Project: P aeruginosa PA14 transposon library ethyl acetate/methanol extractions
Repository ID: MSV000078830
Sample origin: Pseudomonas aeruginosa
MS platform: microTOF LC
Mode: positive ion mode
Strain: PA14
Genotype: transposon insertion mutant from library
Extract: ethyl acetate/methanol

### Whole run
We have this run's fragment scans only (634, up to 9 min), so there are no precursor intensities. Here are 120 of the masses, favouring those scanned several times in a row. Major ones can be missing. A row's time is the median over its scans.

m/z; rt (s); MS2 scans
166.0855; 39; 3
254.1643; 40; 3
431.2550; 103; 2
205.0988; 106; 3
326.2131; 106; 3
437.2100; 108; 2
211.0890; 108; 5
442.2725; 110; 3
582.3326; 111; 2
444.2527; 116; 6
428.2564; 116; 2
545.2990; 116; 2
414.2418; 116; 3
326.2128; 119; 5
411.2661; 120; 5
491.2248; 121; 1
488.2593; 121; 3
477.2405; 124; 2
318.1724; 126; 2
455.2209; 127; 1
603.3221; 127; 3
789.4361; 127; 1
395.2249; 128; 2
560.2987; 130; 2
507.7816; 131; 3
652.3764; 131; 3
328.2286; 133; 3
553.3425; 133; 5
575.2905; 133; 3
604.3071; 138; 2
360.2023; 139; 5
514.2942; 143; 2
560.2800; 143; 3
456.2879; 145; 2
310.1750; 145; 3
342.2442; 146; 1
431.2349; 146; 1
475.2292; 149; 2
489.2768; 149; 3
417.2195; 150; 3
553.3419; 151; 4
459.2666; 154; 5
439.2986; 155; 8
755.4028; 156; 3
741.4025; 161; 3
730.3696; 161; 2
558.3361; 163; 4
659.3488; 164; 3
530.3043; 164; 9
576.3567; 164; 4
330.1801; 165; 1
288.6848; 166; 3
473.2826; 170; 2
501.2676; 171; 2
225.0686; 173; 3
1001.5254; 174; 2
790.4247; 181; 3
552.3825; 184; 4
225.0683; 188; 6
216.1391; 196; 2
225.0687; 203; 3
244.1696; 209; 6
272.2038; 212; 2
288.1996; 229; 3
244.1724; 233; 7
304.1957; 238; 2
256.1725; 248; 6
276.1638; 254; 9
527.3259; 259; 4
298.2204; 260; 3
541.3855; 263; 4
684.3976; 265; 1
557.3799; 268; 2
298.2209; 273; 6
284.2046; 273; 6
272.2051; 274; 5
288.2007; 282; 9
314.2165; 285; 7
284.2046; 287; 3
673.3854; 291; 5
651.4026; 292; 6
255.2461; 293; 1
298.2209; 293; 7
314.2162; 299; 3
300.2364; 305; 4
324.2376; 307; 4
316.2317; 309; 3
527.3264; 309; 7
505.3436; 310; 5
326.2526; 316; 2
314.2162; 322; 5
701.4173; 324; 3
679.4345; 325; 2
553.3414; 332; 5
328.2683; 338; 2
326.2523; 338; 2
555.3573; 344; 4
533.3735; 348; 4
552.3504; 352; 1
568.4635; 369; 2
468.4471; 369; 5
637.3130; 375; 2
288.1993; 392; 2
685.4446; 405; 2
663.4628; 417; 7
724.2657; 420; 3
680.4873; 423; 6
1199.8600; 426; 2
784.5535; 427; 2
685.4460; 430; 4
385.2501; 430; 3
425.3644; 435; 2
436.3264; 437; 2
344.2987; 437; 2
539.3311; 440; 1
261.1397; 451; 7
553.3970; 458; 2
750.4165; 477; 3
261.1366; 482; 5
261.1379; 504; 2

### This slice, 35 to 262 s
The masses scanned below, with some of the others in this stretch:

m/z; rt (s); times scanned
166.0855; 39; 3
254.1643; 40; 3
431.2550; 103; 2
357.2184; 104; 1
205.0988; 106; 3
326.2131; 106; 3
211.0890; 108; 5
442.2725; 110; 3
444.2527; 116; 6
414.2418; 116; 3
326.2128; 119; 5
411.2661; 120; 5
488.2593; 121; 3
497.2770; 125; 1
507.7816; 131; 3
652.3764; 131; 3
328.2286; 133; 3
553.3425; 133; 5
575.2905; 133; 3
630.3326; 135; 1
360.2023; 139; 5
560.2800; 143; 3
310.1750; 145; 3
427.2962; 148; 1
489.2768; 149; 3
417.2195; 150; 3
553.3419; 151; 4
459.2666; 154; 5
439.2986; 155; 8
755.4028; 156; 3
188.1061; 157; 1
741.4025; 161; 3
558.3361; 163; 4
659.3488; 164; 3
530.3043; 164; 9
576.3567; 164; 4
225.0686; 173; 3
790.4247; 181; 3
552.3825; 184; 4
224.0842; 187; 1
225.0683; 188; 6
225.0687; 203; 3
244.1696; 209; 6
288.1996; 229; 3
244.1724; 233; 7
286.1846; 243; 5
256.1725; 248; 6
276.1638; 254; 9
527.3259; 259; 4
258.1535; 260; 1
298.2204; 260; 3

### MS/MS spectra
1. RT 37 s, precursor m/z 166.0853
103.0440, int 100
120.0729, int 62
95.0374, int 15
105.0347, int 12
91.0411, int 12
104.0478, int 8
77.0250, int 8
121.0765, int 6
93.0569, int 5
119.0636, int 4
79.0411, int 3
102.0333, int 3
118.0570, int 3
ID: Best ion formula, uncertain: C9H12NO2+. This scan alone may not settle the call. Much of the strong signal is not assigned to this ion.

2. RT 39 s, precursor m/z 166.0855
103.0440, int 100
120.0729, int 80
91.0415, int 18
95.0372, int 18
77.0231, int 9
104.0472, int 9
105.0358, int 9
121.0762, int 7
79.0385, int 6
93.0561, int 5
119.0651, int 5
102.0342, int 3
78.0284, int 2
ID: Best ion formula, uncertain: C9H12NO2+. This scan alone may not settle the call. Much of the strong signal is not assigned to this ion.

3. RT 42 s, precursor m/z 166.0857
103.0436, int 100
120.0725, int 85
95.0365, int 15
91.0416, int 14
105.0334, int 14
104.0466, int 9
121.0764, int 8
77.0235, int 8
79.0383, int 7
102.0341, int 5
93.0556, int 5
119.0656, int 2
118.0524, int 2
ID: Best ion formula, uncertain: C9H12NO2+. This scan alone may not settle the call. Much of the strong signal is not assigned to this ion.

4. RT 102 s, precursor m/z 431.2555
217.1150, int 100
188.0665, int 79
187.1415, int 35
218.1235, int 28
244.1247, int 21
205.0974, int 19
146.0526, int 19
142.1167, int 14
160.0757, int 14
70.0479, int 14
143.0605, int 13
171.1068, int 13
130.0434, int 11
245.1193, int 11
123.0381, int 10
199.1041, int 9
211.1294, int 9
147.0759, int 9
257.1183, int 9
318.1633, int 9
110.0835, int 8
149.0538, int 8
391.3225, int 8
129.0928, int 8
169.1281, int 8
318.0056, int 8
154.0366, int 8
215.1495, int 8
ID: Best ion formula, uncertain: C24H35N2O5+. This scan alone may not settle the call. Much of the strong signal is not assigned to this ion.

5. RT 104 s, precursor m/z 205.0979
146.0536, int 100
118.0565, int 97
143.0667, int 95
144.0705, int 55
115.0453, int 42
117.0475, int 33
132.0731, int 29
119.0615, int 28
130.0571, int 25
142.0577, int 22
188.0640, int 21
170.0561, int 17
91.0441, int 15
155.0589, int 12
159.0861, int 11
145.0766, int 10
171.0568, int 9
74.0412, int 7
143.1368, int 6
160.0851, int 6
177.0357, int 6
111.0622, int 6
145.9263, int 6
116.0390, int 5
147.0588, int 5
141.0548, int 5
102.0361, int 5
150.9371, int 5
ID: Best ion formula, uncertain: C11H13N2O2+. Much of the strong signal is not assigned to this ion.

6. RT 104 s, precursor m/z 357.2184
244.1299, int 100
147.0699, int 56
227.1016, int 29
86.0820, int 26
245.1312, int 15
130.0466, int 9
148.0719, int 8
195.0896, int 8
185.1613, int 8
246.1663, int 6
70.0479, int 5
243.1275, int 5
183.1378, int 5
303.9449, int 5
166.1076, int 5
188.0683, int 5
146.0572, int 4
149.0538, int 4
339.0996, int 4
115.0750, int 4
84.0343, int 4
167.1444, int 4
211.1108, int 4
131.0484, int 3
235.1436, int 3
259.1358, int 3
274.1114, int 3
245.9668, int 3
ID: C16H29N4O5+; most likely C16H28N4O5 as [M+H]+. No structure assigned. This scan alone may not settle the call. (p = 0.83).
Ranked candidates for C16H28N4O5 [M+H]+: 0.10 Ile-Pro-Gln, CCC(C)C(N)C(=O)N1CCCC1C(=O)NC(CCC(N)=O)C(=O)O; 0.07 Leu-Pro-Gln, CC(C)CC(N)C(=O)N1CCCC1C(=O)NC(CCC(N)=O)C(=O)O; 0.83 not listed
Assigned peaks: 244.1299 = C10H18N3O4+ loss of C6H11NO; 227.1016 = C10H15N2O4+ loss of C6H14N2O; 183.1378 = C11H19O2+ loss of C5H10N4O3; 166.1076 = C6H16NO4+ loss of C10H13N3O; 149.0538 = C4H9N2O4+

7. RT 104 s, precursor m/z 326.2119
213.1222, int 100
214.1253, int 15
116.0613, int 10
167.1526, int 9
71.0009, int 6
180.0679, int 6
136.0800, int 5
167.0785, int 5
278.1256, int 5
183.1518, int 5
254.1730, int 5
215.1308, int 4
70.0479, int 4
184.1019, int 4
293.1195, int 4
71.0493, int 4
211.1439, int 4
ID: Best ion formula, uncertain: C16H28N3O4+. This scan alone may not settle the call. (p = 0.79).
Ranked candidates for C16H27N3O4 [M+H]+: 0.27 Ile-Pro-Pro, CCC(C)C(N)C(=O)N1CCCC1C(=O)N1CCCC1C(=O)O; 0.25 Leu-Pro-Pro, CC(C)CC(N)C(=O)N1CCCC1C(=O)N1CCCC1C(=O)O; 0.48 not listed
Assigned peaks: 254.1730 = C14H24NO3+ loss of C2H4N2O; 213.1222 = C10H17N2O3+ loss of C6H11NO; 167.1526 = C10H19N2+ loss of C6H9NO4

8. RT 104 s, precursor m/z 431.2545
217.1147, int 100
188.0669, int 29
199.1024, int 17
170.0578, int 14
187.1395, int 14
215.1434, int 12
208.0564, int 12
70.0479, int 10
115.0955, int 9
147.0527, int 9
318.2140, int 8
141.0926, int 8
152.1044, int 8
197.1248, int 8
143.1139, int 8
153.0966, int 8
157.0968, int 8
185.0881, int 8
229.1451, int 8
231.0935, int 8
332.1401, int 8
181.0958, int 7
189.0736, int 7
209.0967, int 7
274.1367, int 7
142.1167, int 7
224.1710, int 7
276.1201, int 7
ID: Best ion formula, uncertain: C24H35N2O5+. This scan alone may not settle the call. Much of the strong signal is not assigned to this ion.

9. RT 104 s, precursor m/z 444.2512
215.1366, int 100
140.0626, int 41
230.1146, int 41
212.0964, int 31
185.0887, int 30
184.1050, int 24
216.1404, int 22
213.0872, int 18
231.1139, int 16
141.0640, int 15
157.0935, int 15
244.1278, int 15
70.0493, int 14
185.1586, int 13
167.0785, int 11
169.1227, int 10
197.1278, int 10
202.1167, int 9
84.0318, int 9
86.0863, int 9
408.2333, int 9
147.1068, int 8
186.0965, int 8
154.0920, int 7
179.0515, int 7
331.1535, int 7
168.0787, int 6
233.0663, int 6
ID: C19H34N5O7+; most likely C19H33N5O7 as [M+H]+. No structure assigned. This scan alone may not settle the call. (p = 0.81).
Assigned peaks: 231.1139 = C13H15N2O2+; 230.1146 = C9H16N3O4+; 213.0872 = C9H13N2O4+; 202.1167 = C8H16N3O3+; 197.1278 = C10H17N2O2+; 186.0965 = C6H12N5O2+; 169.1227 = C10H17O2+

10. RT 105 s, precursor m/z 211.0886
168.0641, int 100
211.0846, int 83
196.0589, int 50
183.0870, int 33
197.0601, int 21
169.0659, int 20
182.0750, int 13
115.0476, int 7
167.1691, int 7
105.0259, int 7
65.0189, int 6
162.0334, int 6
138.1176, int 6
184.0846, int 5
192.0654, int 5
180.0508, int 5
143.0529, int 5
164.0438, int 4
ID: Best ion formula, uncertain: C13H11N2O+. This scan alone may not settle the call. Much of the strong signal is not assigned to this ion.

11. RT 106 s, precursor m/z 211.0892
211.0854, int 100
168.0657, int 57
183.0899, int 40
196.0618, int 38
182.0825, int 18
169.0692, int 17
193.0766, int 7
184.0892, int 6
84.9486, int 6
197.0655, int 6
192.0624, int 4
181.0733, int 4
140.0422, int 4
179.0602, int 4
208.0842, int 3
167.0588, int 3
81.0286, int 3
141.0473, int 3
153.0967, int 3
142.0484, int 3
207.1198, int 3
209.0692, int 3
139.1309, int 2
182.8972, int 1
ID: Best ion formula, uncertain: C13H11N2O+. This scan alone may not settle the call. (p = 0.72).
Ranked candidates for C13H10N2O [M+H]+: 0.17 Pyocyanin, C[n+]1c2ccccc2nc2c([O-])cccc21; 0.83 not listed
Assigned peaks: 211.0854 = precursor; 193.0766 = C13H9N2+ loss of H2O; 183.0899 = C12H11N2+ loss of CO; 179.0602 = C12H7N2+ loss of CH4O; 167.0588 = C11H7N2+ loss of C2H4O

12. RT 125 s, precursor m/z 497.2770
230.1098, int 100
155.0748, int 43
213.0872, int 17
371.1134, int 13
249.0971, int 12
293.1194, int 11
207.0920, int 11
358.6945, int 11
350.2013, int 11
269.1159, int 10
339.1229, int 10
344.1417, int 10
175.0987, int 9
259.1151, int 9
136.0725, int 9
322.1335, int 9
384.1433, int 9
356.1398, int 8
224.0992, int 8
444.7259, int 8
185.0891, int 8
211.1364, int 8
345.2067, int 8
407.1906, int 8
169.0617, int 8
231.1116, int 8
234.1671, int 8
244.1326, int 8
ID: Best ion formula, uncertain: C22H37N6O7+. Possibly formed in the source. (p = 0.69).
Assigned peaks: 407.1906 = C19H27N4O6+ loss of C3H10N2O; 344.1417 = C14H22N3O7+ loss of C8H15N3; 322.1335 = C10H20N5O7+ loss of C12H17N; 244.1326 = C15H18NO2+; 224.0992 = C5H14N5O5+; 207.0920 = C14H11N2+; 175.0987 = C9H11N4+; 169.0617 = C7H9N2O3+; 136.0725 = C3H10N3O3+

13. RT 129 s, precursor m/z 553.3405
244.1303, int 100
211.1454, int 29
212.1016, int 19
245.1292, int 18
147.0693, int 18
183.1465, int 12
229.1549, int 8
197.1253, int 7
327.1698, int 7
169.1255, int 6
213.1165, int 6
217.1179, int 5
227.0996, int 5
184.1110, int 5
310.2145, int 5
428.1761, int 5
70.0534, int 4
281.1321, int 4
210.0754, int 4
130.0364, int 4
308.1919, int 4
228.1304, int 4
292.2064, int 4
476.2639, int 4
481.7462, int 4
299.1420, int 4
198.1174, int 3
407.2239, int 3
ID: C26H45N6O7+; most likely C26H44N6O7 as [M+H]+. No structure assigned. This scan alone may not settle the call. (p = 0.84).
Ranked candidates for C26H44N6O7 [M+H]+: 0.39 CC(C)CC(N)C(=O)N1CCCC1C(=O)NC(C(=O)N1CCCC1C(=O)NC(CCC(N)=O)C(=O)O)C(C)C; 0.05 CCC(C)C(N)C(=O)N1CCCC1C(=O)NC(C(=O)N1CCCC1C(=O)NC(CCC(N)=O)C(=O)O)C(C)C (in silico); 0.56 not listed
Assigned peaks: 327.1698 = C14H23N4O5+; 245.1292 = C14H17N2O2+; 229.1549 = C11H21N2O3+; 227.0996 = C5H15N4O6+; 212.1016 = C9H14N3O3+; 211.1454 = C11H19N2O2+; 197.1253 = C5H17N4O4+; 184.1110 = C13H14N+

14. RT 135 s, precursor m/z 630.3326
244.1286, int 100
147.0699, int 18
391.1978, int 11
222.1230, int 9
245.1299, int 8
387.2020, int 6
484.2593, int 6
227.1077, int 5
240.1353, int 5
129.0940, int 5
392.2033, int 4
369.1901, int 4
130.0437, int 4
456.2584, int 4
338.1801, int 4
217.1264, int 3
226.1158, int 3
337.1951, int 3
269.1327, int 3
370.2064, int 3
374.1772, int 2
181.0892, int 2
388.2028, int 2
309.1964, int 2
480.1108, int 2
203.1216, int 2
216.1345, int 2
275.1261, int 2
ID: Best ion formula, uncertain: C30H44N7O8+. This scan alone may not settle the call. (p = 0.69).
Ranked candidates for C30H43N7O8 [M+H]+: 0.14 NCCCCC(NC(=O)C1CCC(=O)N1)C(=O)NC(Cc1ccccc1)C(=O)N1CCCC1C(=O)NC(CCC(N)=O)C(=O)O (in silico); 0.86 not listed
Assigned peaks: 484.2593 = C25H34N5O5+ loss of C5H10N2O3; 240.1353 = C11H18N3O3+; 222.1230 = C11H16N3O2+

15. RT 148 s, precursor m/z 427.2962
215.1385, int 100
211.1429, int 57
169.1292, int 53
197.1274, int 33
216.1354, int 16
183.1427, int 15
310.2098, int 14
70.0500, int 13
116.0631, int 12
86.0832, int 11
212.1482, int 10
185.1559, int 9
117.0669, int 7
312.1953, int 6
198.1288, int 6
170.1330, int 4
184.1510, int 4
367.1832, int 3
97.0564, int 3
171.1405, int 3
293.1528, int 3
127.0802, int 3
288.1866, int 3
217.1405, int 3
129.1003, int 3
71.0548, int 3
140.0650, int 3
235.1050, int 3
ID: C21H39N4O5+; most likely C21H38N4O5 as [M+H]+. No structure assigned. This scan alone may not settle the call. (p = 0.87).
Ranked candidates for C21H38N4O5 [M+H]+: 0.04 CC(C)CC(N)C(=O)NC(C(=O)N1CCCC1C(=O)NC(C(=O)O)C(C)C)C(C)C (in silico); 0.03 CC(C)CC(NC(=O)C(N)C(C)C)C(=O)N1CCCC1C(=O)NC(C(=O)O)C(C)C; 0.03 CCC(C)C(N)C(=O)NC(C(=O)N1CCCC1C(=O)NC(C(=O)O)C(C)C)C(C)C (in silico); 0.03 CCC(C)C(NC(=O)C(N)C(C)C)C(=O)N1CCCC1C(=O)NC(C(=O)O)C(C)C (in silico); 0.87 not listed
Assigned peaks: 310.2098 = C16H28N3O3+ loss of C5H11NO2; 216.1354 = C9H18N3O3+; 215.1385 = C10H19N2O3+; 211.1429 = C11H19N2O2+; 197.1274 = C10H17N2O2+; 117.0669 = C4H9N2O2+

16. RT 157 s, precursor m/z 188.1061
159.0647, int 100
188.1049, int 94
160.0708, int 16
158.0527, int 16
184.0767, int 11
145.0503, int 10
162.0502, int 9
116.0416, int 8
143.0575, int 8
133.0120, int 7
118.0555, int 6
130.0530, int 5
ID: Best ion formula, uncertain: C12H14NO+. This scan alone may not settle the call. Much of the strong signal is not assigned to this ion.

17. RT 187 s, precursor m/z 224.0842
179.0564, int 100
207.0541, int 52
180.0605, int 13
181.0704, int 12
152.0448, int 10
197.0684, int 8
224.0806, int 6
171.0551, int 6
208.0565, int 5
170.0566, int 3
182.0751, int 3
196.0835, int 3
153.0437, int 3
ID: Best ion formula, uncertain: C13H10N3O+. This scan alone may not settle the call. Much of the strong signal is not assigned to this ion.

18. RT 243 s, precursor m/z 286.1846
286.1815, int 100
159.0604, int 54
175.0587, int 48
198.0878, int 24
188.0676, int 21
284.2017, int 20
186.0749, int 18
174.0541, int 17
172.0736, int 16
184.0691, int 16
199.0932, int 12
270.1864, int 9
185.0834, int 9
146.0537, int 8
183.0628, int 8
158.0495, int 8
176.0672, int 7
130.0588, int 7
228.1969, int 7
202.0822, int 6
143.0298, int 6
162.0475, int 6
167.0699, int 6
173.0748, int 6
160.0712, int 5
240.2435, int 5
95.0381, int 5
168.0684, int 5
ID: Ion formula C18H24NO2+; adduct and structure open. Much of the strong signal is not assigned to this ion.

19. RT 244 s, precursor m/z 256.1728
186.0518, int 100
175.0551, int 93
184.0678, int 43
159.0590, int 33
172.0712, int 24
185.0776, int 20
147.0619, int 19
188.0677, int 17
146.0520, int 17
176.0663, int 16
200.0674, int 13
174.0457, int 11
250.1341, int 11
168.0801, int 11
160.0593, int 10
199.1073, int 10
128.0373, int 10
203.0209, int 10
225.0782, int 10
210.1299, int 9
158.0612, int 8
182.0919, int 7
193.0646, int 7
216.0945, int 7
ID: Best ion formula, uncertain: C17H22NO+. This scan alone may not settle the call. Much of the strong signal is not assigned to this ion.

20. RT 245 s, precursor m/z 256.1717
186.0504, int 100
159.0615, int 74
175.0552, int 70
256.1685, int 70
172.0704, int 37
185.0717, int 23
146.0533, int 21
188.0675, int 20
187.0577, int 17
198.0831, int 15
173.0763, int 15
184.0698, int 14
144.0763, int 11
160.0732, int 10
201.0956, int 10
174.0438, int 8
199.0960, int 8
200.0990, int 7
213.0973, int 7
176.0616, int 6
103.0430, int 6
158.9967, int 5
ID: Best ion formula, uncertain: C17H22NO+. This scan alone may not settle the call. Much of the strong signal is not assigned to this ion.

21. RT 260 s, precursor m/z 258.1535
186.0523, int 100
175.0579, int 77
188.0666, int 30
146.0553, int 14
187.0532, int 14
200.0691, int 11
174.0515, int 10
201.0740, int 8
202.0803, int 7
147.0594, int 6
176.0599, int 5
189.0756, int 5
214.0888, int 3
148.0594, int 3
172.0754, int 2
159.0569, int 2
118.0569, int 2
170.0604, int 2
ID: Likely calcium adduct ion: CaC13H25NNa+. (p = 0.64)

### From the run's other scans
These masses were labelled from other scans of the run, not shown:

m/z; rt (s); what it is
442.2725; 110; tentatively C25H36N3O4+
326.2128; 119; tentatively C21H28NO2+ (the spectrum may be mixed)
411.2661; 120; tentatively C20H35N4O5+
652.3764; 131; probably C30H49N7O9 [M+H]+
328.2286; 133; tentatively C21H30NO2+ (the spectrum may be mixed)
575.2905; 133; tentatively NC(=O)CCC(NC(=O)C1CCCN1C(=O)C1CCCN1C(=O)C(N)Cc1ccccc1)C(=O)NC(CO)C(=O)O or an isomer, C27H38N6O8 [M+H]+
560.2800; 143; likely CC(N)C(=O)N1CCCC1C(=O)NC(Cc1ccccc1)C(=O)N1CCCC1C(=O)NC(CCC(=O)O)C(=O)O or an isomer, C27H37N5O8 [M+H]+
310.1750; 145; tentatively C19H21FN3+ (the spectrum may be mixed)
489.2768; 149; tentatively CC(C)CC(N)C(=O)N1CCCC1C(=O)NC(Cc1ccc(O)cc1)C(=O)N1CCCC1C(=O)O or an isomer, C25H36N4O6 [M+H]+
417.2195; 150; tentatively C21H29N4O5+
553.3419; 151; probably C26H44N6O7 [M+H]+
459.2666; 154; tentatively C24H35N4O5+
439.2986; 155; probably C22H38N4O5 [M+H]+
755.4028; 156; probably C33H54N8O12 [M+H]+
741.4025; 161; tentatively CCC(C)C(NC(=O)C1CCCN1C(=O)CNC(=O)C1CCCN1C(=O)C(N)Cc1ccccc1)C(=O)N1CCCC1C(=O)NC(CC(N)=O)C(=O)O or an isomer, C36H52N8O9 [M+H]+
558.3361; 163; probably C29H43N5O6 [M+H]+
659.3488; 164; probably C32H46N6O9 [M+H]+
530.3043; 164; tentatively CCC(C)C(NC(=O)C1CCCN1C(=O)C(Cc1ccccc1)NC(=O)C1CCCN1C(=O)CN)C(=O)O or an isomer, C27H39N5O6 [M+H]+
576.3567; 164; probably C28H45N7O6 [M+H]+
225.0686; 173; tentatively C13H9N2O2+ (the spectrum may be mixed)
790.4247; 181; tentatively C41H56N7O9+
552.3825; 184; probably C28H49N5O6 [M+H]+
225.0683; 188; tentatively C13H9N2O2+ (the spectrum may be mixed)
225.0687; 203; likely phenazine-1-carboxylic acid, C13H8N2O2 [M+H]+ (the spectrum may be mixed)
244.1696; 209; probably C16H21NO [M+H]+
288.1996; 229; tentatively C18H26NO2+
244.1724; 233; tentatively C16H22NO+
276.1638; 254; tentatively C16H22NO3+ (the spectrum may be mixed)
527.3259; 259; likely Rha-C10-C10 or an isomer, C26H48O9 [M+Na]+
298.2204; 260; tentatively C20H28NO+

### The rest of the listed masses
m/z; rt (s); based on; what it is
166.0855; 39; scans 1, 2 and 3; tentatively C9H12NO2+ (the spectrum may be mixed)
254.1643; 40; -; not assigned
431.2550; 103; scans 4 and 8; tentatively C24H35N2O5+ (the spectrum may be mixed)
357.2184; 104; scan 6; probably C16H28N4O5 [M+H]+
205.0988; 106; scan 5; tentatively C11H13N2O2+ (the spectrum may be mixed)
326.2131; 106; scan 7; tentatively C16H28N3O4+
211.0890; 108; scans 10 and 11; tentatively C13H11N2O+ (the spectrum may be mixed)
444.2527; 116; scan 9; probably C19H33N5O7 [M+H]+
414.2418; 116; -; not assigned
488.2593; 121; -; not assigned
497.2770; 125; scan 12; tentatively C22H37N6O7+
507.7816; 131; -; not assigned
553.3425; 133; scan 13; probably C26H44N6O7 [M+H]+
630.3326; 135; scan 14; tentatively C30H44N7O8+
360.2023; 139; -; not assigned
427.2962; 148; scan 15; probably C21H38N4O5 [M+H]+
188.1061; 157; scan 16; tentatively C12H14NO+ (the spectrum may be mixed)
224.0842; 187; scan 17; tentatively C13H10N3O+ (the spectrum may be mixed)
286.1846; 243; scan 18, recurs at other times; probably C18H24NO2+ (the spectrum may be mixed) (perhaps background, or a peak's tail)
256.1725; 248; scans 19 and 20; tentatively C17H22NO+ (the spectrum may be mixed)
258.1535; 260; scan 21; probably a calcium adduct ion